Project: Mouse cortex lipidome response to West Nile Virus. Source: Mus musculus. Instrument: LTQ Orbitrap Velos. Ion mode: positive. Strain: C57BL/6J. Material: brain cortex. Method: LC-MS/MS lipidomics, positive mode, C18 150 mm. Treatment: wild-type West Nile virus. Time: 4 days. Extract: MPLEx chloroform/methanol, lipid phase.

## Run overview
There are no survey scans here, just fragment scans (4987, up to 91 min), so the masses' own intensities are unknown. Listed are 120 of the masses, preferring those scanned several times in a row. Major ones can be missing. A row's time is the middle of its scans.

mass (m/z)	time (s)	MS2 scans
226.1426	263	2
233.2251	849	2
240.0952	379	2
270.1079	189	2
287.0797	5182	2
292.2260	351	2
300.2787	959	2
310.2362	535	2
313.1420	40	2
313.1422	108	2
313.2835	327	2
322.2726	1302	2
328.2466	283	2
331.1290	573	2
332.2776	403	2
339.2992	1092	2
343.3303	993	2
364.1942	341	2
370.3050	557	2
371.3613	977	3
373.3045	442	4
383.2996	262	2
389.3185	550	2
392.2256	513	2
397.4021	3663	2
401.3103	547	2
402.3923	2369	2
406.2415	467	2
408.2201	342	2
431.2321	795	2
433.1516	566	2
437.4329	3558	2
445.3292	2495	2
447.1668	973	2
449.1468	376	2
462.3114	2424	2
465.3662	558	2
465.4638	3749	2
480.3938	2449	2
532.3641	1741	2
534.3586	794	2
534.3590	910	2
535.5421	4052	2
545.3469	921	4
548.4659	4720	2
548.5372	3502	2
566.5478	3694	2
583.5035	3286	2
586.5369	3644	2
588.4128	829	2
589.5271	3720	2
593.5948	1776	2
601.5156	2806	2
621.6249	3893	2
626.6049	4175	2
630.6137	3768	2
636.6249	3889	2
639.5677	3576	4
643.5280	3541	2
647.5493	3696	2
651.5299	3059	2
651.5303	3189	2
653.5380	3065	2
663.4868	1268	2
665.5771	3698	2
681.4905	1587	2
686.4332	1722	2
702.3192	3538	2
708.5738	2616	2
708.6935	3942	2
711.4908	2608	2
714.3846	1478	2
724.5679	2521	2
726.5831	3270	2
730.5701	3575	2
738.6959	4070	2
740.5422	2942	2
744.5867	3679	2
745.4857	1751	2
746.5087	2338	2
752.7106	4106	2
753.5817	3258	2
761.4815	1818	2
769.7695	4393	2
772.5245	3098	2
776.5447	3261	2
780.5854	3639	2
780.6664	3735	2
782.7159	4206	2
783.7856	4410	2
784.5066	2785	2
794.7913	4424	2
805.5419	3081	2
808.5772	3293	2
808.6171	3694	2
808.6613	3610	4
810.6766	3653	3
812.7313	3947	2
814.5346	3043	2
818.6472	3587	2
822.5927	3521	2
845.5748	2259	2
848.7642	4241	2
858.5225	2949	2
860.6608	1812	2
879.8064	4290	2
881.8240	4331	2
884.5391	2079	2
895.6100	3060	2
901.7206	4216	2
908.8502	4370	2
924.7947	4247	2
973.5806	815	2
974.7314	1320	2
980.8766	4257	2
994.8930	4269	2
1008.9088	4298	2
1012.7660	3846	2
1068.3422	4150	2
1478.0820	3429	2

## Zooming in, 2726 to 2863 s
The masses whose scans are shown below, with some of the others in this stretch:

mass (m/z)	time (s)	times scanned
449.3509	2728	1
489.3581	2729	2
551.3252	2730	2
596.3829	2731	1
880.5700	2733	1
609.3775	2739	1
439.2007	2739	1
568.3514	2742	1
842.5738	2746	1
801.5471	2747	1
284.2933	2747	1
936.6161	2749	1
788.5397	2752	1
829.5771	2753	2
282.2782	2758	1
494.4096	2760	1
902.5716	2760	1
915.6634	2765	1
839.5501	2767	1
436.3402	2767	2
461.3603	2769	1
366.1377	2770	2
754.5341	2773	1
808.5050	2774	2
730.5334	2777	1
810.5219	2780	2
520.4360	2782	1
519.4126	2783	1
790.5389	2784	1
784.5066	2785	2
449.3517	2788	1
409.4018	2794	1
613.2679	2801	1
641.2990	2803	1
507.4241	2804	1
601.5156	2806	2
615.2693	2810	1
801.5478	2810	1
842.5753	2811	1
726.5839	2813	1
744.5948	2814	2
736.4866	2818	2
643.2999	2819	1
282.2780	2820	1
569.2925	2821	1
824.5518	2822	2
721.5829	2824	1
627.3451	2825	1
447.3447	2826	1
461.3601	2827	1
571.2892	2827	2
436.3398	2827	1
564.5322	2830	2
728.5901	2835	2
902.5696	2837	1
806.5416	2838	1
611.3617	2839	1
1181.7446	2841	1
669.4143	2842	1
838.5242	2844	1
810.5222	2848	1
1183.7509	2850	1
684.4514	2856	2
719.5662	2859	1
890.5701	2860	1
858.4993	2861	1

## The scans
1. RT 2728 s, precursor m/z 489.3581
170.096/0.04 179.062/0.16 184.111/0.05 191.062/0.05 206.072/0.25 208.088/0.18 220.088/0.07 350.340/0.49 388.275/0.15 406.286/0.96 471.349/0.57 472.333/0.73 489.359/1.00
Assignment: Losses from the precursor: NH3 to 472.333, H2O to 471.349. Tentative formulas, best first: C30H50ClN2O+, score 0.27. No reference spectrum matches.

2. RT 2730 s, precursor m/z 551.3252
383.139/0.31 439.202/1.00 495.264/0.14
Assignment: [M+H]+ of C34H47O4P; best candidate, uncertain: bis(2,4-ditert-butylphenyl) phenyl phosphate, CC(C)(C)c1ccc(OP(=O)(Oc2ccccc2)Oc2ccc(C(C)(C)C)cc2C(C)(C)C)c(C(C)(C)C)c1. Class: Organic phosphoric acids and derivatives.
Candidates for C34H47O4P [M+H]+, with the chance of each:
  0.55 bis(2,4-ditert-butylphenyl) phenyl phosphate, CC(C)(C)c1ccc(OP(=O)(Oc2ccccc2)Oc2ccc(C(C)(C)C)cc2C(C)(C)C)c(C(C)(C)C)c1
  0.45 not listed
Annotated peaks:
  495.264: C30H40O4P+
  439.202: C26H32O4P+
  383.139: C22H24O4P+

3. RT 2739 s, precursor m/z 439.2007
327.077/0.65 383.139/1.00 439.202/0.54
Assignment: C26H32O4P+; most likely C26H31O4P as [M+H]+. No structure assigned.
Annotated peaks:
  439.202: C26H32O4P+ precursor
  383.139: C22H24O4P+
  327.077: C18H16O4P+

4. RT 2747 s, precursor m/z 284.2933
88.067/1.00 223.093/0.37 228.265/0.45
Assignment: The ion is C18H38NO+. Some main peaks are unassigned, so the spectrum may be mixed.

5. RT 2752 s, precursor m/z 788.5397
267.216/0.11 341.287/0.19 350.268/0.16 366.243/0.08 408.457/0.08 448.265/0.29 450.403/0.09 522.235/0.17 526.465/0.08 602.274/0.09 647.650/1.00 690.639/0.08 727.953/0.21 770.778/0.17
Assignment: Ion formula probably C42H79NO10P+.

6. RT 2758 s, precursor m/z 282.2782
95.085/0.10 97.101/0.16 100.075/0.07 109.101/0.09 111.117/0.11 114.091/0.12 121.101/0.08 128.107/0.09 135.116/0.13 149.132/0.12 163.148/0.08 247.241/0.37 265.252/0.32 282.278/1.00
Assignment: Tentatively the lipid FA 18:1 amide (C18H35NO, [M+H]+).
Annotated peaks:
  282.278: C18H36NO+ precursor
  265.252: C18H33O+
  247.241: C18H31+
  149.132: C11H17+
  135.116: C10H15+
  128.107: C7H14NO+
  121.101: C9H13+
  114.091: C6H12NO+
  111.117: C8H15+
  109.101: C8H13+
  100.075: C5H10NO+
  97.101: C7H13+
  95.085: C7H11+

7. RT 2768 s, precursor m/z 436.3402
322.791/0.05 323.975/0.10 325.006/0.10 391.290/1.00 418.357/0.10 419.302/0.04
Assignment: Ion formula probably C26H46NO4+. A better scan would help confirm this. Some main peaks are unassigned, so the spectrum may be mixed.

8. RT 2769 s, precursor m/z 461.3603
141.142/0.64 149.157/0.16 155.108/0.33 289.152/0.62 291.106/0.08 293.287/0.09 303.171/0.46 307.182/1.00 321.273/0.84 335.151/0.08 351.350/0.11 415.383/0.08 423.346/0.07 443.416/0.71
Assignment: The ion is C29H49O4+. A better scan would help confirm this. Some main peaks are unassigned, so the spectrum may be mixed.

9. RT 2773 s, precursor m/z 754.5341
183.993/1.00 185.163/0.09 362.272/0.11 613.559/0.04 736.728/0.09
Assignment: Ion formula probably C42H77NO8P+. A better scan would help confirm this.

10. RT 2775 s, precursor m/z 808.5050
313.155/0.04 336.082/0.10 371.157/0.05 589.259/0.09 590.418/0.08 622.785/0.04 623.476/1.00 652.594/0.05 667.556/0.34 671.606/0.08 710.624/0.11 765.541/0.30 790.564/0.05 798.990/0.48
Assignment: The ion is C44H75NO10P+. A better scan would help confirm this.

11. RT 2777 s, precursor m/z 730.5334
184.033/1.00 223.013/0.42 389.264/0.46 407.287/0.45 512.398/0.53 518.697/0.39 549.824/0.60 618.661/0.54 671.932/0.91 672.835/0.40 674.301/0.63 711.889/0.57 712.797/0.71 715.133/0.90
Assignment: Ion formula probably C40H77NO8P+. A better scan would help confirm this.

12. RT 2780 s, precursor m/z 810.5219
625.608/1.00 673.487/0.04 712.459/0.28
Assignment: The ion is C44H77NO10P+. A better scan would help confirm this. Some main peaks are unassigned, so the spectrum may be mixed.

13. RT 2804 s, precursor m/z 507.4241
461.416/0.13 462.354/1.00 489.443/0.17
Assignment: Tentative formulas, best first: C28H59O7+, score 0.39. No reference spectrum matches.

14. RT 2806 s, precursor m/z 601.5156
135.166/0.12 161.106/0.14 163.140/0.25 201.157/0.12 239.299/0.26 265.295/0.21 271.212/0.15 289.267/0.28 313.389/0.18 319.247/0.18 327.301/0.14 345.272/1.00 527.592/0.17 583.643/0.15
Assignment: The ion is C39H69O4+. A better scan would help confirm this.

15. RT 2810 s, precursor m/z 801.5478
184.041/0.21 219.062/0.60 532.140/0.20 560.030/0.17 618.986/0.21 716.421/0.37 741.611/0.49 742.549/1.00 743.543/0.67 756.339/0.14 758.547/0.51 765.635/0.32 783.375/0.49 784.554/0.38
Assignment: Losses from the precursor: HNCO to 758.547. Formula: undetermined. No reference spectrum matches.

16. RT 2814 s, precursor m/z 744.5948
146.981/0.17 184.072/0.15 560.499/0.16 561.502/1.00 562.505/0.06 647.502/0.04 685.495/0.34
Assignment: Ion formula probably C42H82NO9+. A better scan would help confirm this. Some main peaks are unassigned, so the spectrum may be mixed.

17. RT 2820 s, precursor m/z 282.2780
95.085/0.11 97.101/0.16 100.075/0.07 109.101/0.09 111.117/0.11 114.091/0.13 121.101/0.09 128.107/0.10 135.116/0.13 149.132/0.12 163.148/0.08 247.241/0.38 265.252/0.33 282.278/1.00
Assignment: Tentatively the lipid FA 18:1 amide (C18H35NO, [M+H]+).
Annotated peaks:
  282.278: C18H36NO+ precursor
  265.252: C18H33O+
  247.241: C18H31+
  149.132: C11H17+
  135.116: C10H15+
  128.107: C7H14NO+
  121.101: C9H13+
  114.091: C6H12NO+
  111.117: C8H15+
  109.101: C8H13+
  100.075: C5H10NO+
  97.101: C7H13+
  95.085: C7H11+

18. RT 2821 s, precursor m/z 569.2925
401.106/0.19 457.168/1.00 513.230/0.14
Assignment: Losses from the precursor: C4H8 to 513.230. Tentative formulas, best first: C29H45O11+, score 0.78. The first would be C29H44O11 as [M+H]+. Assuming C29H45O11+: fragments: 513.230 C25H37O11+, 457.168 C21H29O11+, 401.106 C17H21O11+. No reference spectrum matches.

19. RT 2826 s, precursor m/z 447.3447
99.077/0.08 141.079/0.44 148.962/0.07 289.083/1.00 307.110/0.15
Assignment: Ion formula probably C28H47O4+. Some main peaks are unassigned, so the spectrum may be mixed.

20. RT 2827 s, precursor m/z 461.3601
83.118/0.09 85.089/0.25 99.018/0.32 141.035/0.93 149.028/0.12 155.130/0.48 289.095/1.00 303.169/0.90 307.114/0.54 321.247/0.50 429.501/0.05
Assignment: Ion formula probably C29H49O4+. Another ion of the same compound would help confirm this. Some main peaks are unassigned, so the spectrum may be mixed.

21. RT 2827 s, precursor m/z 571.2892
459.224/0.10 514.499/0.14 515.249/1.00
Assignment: Ion formula probably C27H50NaO7P2+. A better scan would help confirm this.

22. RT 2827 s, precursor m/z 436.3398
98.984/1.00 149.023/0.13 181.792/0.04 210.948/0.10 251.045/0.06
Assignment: Ion formula probably C26H46NO4+. Some main peaks are unassigned, so the spectrum may be mixed.

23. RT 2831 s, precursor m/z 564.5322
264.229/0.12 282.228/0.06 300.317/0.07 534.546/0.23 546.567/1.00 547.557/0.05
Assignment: Ion formula probably C36H70NO3+. A better scan would help confirm this. Some main peaks are unassigned, so the spectrum may be mixed.

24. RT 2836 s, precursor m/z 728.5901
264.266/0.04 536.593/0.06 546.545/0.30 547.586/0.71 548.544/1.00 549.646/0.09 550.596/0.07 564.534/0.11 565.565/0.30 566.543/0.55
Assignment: Ion formula probably C42H80NO8+. The selected precursor is its M+2 isotope peak.

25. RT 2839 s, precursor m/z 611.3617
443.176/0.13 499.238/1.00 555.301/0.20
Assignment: Ion formula probably C40H52O3P+. Class: Benzene and substituted derivatives.
Candidates for C40H51O3P [M+H]+, with the chance of each:
  0.10 CC(C)(C)c1ccc(OP(Oc2ccc(-c3ccccc3)cc2)Oc2ccc(C(C)(C)C)cc2C(C)(C)C)c(C(C)(C)C)c1 (in silico)
  0.90 not listed
Annotated peaks:
  555.301: C36H44O3P+
  499.238: C32H36O3P+
  443.176: C28H28O3P+

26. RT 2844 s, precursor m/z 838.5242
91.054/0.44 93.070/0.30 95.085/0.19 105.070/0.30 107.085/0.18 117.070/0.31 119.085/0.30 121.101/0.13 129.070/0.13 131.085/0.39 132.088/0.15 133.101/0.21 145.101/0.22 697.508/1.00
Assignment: Ion formula probably C49H75NO8P+. The selected precursor is its M+2 isotope peak.

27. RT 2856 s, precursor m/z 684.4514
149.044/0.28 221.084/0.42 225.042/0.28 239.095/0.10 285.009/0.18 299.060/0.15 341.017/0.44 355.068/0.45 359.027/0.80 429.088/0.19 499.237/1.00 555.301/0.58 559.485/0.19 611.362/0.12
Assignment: Likely siloxane background ion.

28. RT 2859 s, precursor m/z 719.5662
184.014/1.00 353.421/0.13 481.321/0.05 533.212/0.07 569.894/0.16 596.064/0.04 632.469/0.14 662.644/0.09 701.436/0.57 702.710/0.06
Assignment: Ion formula probably C39H80N2O7P+. A better scan would help confirm this.

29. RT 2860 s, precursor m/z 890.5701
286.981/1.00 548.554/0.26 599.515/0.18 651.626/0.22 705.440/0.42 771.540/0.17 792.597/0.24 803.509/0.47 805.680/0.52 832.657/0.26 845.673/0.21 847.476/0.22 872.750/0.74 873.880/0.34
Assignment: Ion formula probably C46H85NO13P+. Another ion of the same compound would help confirm this.

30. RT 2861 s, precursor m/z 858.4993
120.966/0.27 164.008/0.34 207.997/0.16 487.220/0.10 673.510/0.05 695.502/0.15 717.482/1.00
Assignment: Likely the lipid PE 44:12 (C49H74NO8P, [M+Na]+).
Annotated peaks:
  717.482: C47H66NaO4+
  487.220: C25H37NaO6P+
  207.997: C3H8NNaO6P+
  164.008: C2H8NNaO4P+

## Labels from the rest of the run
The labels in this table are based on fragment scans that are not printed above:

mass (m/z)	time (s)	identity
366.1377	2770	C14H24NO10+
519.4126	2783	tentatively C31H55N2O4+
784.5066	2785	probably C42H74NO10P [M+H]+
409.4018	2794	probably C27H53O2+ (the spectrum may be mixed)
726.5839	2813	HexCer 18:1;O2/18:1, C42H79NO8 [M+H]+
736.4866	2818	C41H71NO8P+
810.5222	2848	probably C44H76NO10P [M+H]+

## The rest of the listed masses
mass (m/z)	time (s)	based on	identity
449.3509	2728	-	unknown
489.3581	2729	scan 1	unknown
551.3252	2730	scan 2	tentatively bis(2,4-ditert-butylphenyl) phenyl phosphate, C34H47O4P [M+H]+, usually a lab contaminant
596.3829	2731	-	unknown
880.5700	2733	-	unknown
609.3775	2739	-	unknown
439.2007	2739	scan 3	probably C26H31O4P [M+H]+
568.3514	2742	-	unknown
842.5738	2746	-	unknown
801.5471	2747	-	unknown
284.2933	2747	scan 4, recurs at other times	probably C18H38NO+ (the spectrum may be mixed) (perhaps background, or a peak's tail)
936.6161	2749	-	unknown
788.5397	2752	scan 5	tentatively C42H79NO10P+
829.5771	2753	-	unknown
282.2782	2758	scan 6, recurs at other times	tentatively FA 18:1 amide, C18H35NO [M+H]+, usually a lab contaminant (perhaps background, or a peak's tail)
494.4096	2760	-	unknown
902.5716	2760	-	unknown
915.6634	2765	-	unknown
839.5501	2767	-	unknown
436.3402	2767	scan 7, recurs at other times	tentatively C26H46NO4+ (the spectrum may be mixed) (perhaps background, or a peak's tail)
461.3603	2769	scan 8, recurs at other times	probably C29H49O4+ (the spectrum may be mixed) (perhaps background, or a peak's tail)
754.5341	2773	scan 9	tentatively C42H77NO8P+
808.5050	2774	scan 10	probably C44H75NO10P+
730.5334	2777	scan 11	tentatively C40H77NO8P+
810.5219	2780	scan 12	probably C44H77NO10P+ (the spectrum may be mixed)
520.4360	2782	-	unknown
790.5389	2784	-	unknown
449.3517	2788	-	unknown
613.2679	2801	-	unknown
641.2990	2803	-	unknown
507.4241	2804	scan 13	unknown
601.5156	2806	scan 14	probably C39H69O4+
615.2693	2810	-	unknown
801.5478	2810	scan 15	unknown
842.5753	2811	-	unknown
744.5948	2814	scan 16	tentatively C42H82NO9+ (the spectrum may be mixed)
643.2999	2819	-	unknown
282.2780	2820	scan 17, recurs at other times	tentatively FA 18:1 amide, C18H35NO [M+H]+, usually a lab contaminant (perhaps background, or a peak's tail)
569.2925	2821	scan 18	unknown
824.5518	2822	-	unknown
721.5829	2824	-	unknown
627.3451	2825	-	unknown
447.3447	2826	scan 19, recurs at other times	tentatively C28H47O4+ (the spectrum may be mixed) (perhaps background, or a peak's tail)
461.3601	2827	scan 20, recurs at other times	tentatively C29H49O4+ (the spectrum may be mixed) (perhaps background, or a peak's tail)
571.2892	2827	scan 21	tentatively C27H50NaO7P2+
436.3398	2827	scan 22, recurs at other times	tentatively C26H46NO4+ (the spectrum may be mixed) (perhaps background, or a peak's tail)
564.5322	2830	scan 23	tentatively C36H70NO3+ (the spectrum may be mixed)
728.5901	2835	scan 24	perhaps an isotope peak of C42H80NO8+
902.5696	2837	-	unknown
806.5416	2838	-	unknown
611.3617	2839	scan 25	tentatively C40H52O3P+
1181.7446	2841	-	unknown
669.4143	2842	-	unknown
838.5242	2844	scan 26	perhaps an isotope peak of C49H75NO8P+
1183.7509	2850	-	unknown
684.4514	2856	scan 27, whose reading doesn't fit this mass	unknown
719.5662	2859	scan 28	tentatively C39H80N2O7P+
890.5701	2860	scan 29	tentatively C46H85NO13P+
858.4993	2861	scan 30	likely PE 44:12, C49H74NO8P [M+Na]+